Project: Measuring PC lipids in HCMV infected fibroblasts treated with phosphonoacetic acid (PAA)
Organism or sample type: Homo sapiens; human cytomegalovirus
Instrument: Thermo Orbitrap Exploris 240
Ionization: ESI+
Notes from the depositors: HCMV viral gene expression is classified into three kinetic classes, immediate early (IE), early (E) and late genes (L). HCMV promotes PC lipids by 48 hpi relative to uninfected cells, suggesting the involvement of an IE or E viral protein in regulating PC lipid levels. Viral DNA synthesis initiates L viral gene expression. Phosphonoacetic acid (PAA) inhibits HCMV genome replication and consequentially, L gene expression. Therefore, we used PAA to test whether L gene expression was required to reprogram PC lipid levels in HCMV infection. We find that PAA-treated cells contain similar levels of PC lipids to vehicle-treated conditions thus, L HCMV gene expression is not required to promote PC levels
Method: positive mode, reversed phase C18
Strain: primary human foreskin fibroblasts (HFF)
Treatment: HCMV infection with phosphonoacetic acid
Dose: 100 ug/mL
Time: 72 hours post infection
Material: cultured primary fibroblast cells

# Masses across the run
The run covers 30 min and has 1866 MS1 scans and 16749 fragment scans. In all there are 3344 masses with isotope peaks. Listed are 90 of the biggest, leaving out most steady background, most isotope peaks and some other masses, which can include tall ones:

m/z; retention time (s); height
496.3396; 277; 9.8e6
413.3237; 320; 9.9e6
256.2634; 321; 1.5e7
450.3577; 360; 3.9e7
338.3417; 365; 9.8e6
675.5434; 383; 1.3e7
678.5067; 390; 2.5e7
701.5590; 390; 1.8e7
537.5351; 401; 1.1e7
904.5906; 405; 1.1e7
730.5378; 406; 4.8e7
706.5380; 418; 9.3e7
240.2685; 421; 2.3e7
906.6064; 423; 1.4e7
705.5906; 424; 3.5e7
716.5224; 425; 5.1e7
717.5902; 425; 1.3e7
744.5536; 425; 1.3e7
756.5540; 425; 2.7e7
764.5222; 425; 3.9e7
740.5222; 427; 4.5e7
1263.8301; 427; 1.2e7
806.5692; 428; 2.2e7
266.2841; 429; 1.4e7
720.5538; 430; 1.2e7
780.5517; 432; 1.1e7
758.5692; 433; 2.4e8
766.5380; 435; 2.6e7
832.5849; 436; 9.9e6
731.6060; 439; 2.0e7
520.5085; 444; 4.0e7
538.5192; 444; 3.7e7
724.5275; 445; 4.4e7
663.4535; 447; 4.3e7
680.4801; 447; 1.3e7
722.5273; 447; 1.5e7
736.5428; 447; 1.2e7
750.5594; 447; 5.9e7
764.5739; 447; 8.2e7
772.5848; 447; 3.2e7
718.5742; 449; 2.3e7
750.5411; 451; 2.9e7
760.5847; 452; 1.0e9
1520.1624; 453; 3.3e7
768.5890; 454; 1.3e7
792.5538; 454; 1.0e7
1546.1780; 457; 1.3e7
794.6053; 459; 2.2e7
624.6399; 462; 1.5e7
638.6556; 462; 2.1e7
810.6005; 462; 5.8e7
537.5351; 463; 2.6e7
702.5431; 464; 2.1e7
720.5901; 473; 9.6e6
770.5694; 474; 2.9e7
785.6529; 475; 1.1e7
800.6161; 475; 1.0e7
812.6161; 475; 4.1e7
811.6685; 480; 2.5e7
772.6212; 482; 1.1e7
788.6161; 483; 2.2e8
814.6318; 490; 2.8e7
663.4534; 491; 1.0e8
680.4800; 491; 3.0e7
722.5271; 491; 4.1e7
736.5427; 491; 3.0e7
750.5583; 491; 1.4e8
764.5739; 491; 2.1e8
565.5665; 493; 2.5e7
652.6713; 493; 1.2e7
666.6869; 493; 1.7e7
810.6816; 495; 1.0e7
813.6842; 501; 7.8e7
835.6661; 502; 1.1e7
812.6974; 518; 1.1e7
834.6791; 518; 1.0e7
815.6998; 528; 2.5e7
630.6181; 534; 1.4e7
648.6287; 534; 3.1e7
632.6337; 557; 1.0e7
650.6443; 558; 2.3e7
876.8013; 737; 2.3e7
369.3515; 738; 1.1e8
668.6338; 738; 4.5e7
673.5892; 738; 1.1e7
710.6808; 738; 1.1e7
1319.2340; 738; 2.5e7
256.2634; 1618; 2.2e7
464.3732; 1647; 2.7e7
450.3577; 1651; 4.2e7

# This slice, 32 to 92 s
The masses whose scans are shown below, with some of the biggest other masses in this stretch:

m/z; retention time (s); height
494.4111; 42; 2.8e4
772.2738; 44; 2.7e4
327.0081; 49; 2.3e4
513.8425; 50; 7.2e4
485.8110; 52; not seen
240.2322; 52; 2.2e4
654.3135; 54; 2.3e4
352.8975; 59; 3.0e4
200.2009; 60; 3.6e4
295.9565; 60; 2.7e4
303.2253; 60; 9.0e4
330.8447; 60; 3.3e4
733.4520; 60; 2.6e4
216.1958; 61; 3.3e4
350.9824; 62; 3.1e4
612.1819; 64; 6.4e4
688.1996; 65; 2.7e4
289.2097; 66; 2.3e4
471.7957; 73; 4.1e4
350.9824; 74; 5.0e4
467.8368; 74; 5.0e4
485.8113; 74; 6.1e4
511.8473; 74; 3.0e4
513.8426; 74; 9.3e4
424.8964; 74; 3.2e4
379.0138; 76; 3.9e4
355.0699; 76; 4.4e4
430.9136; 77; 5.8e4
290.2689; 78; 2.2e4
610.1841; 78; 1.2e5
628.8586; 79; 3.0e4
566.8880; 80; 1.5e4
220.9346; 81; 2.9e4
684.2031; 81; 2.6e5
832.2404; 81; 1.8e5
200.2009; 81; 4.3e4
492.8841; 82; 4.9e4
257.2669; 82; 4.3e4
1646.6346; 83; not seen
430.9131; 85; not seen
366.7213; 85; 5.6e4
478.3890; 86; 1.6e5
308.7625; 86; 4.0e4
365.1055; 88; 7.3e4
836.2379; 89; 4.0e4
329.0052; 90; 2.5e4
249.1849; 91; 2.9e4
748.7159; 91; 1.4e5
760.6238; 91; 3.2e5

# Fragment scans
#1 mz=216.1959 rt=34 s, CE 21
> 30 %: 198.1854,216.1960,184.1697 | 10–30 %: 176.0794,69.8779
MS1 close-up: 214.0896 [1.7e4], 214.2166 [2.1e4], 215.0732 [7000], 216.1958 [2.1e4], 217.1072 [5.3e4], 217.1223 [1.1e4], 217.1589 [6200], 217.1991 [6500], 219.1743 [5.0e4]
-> Composition C12H26NO2+; not identified further. (p = 0.99).
Peak assignments: 216.1960 C12H26NO2+ precursor; 198.1854 C12H24NO+ loss of H2O; 184.1697 C11H22NO+ loss of CH4O

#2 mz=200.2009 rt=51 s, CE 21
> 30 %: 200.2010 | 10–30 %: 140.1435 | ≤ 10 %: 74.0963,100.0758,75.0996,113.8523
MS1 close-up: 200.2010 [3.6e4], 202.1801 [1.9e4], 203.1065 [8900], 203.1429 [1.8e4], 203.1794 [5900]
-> Composition C12H26NO+; not identified further. (p = 1.00).
Peak assignments: 200.2010 C12H26NO+ precursor; 140.1435 C9H18N+ loss of C3H8O; 100.0758 C5H10NO+; 74.0963 C4H12N+

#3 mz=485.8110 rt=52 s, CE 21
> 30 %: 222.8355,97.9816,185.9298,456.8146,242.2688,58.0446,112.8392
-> Likely inorganic or metal-containing ion. (p = 0.65)

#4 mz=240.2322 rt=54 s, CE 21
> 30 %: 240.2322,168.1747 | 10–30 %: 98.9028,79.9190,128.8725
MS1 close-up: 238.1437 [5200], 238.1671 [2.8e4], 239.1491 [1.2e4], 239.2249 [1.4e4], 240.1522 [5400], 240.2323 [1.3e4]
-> Tentative composition C15H30NO+.

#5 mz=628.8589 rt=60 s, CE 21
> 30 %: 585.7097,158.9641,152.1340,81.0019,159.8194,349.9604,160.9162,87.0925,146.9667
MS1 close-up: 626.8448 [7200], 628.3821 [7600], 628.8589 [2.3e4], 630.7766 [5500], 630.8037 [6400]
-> Likely inorganic or metal-containing ion. (p = 0.65)

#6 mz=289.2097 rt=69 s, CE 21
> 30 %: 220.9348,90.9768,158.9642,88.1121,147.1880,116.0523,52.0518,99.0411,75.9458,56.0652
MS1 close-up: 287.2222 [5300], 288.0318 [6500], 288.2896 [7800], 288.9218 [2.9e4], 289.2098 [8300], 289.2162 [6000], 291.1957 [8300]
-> Likely inorganic or metal-containing ion. (p = 0.80) The spectrum may be mixed.

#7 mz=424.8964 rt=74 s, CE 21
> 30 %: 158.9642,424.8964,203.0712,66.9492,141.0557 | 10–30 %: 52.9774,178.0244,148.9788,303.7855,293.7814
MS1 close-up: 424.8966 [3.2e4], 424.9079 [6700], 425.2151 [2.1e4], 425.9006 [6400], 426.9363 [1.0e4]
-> Likely inorganic or metal-containing ion. (p = 0.65)

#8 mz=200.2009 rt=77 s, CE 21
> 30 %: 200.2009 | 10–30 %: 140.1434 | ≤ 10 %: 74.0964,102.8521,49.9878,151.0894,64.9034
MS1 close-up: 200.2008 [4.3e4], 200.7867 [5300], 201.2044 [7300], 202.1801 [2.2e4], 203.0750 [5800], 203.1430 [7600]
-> Composition C12H26NO+; not identified further. (p = 0.96).
Peak assignments: 200.2009 C12H26NO+ precursor; 140.1434 C9H18N+ loss of C3H8O; 74.0964 C4H12N+

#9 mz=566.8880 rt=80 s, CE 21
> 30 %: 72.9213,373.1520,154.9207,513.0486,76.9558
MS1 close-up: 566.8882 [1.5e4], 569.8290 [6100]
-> Likely salt cluster ion. (p = 0.65)

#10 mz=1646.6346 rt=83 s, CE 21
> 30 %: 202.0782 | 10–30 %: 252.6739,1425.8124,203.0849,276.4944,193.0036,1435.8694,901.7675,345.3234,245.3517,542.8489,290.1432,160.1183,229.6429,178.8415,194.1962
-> Tentative composition C78H96N13O25S+. (p = 0.70).
Peak assignments: 290.1432 C14H20N5S+; 160.1183 C5H14N5O+

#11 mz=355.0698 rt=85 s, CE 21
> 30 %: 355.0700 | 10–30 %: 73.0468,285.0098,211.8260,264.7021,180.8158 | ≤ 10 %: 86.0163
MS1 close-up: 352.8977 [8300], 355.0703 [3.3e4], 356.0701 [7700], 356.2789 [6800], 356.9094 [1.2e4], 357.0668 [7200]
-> Likely siloxane background ion. This scan alone may not settle the call. (p = 0.93)

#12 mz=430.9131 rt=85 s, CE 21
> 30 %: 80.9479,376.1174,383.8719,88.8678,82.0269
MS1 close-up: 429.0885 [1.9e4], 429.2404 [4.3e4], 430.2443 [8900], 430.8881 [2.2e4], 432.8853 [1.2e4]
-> Likely salt cluster ion. (p = 0.65)

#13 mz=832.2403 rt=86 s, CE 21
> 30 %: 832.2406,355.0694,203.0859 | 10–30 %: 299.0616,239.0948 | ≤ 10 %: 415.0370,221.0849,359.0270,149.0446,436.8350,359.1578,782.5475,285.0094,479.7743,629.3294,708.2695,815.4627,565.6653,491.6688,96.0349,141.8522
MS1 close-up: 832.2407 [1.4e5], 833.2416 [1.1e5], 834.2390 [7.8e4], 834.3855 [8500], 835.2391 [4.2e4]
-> Likely siloxane background ion. (p = 0.95)

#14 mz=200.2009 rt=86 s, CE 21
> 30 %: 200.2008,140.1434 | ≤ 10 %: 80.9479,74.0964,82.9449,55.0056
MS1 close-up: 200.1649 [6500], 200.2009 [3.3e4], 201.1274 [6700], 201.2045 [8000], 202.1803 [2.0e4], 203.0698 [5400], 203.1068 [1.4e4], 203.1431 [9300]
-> Composition C12H26NO+; not identified further. (p = 0.99).
Peak assignments: 200.2008 C12H26NO+ precursor; 140.1434 C9H18N+ loss of C3H8O; 74.0964 C4H12N+

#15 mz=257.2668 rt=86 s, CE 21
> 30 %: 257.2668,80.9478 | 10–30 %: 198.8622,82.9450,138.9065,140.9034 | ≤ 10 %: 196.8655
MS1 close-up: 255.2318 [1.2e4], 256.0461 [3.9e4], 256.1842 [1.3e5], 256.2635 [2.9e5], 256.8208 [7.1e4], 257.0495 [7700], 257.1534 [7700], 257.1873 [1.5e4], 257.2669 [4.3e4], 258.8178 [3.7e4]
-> Likely inorganic or metal-containing ion. (p = 0.80) The spectrum may be mixed.

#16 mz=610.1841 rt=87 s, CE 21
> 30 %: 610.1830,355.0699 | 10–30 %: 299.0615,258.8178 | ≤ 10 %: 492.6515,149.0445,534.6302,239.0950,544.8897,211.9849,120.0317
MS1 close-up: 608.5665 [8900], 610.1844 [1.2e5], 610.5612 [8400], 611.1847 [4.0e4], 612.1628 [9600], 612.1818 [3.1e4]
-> Likely siloxane background ion. This scan alone may not settle the call. (p = 0.93)

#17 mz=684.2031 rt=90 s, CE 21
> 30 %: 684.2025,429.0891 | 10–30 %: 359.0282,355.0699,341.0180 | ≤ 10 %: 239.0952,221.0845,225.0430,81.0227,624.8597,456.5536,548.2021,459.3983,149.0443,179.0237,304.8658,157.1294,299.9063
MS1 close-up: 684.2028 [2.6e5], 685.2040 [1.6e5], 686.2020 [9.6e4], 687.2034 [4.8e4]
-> Likely siloxane background ion. (p = 0.95)

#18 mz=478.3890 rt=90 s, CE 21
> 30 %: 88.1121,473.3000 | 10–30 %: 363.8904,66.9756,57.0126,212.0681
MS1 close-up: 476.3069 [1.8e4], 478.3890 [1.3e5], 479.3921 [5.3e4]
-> Tentative composition C29H52NO4+. Much of the strong signal is not assigned to this ion.

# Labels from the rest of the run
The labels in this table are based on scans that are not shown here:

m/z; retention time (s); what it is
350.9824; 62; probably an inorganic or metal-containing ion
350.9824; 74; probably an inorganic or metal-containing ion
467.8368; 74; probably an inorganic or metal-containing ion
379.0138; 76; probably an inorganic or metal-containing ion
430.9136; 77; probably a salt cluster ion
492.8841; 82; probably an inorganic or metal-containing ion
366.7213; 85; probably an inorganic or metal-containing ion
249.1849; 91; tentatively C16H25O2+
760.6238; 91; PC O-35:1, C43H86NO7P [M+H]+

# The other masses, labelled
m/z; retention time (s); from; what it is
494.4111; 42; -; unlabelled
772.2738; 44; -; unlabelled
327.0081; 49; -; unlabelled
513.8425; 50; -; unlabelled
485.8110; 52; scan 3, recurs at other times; probably an inorganic or metal-containing ion (not in the survey scan, so doubtful) (perhaps background, or a peak's tail)
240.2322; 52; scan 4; tentatively C15H30NO+
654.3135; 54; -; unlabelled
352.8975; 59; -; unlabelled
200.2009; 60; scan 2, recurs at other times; C12H26NO+ (perhaps background, or a peak's tail)
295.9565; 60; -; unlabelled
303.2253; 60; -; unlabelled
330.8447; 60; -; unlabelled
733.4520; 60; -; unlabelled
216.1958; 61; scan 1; C12H26NO2+
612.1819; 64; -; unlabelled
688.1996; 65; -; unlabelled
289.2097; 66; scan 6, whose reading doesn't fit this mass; unlabelled
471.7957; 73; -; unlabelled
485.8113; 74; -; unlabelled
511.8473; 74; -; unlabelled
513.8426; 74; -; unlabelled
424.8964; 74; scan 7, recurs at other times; probably an inorganic or metal-containing ion (perhaps background, or a peak's tail)
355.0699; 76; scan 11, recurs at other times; probably a siloxane background ion (perhaps background, or a peak's tail)
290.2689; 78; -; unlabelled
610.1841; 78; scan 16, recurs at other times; probably a siloxane background ion (perhaps background, or a peak's tail)
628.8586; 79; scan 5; probably an inorganic or metal-containing ion
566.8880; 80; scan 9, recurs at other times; probably a salt cluster ion (perhaps background, or a peak's tail)
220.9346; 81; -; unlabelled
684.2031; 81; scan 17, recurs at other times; probably a siloxane background ion (perhaps background, or a peak's tail)
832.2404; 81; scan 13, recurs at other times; probably a siloxane background ion (perhaps background, or a peak's tail)
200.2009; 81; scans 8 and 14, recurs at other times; C12H26NO+ (perhaps background, or a peak's tail)
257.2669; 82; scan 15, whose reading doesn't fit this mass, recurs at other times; unlabelled (perhaps background, or a peak's tail)
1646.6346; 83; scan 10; tentatively C78H96N13O25S+ (not in the survey scan, so doubtful)
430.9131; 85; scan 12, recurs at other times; probably a salt cluster ion (not in the survey scan, so doubtful) (perhaps background, or a peak's tail)
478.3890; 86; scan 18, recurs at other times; tentatively C29H52NO4+ (the spectrum may be mixed) (perhaps background, or a peak's tail)
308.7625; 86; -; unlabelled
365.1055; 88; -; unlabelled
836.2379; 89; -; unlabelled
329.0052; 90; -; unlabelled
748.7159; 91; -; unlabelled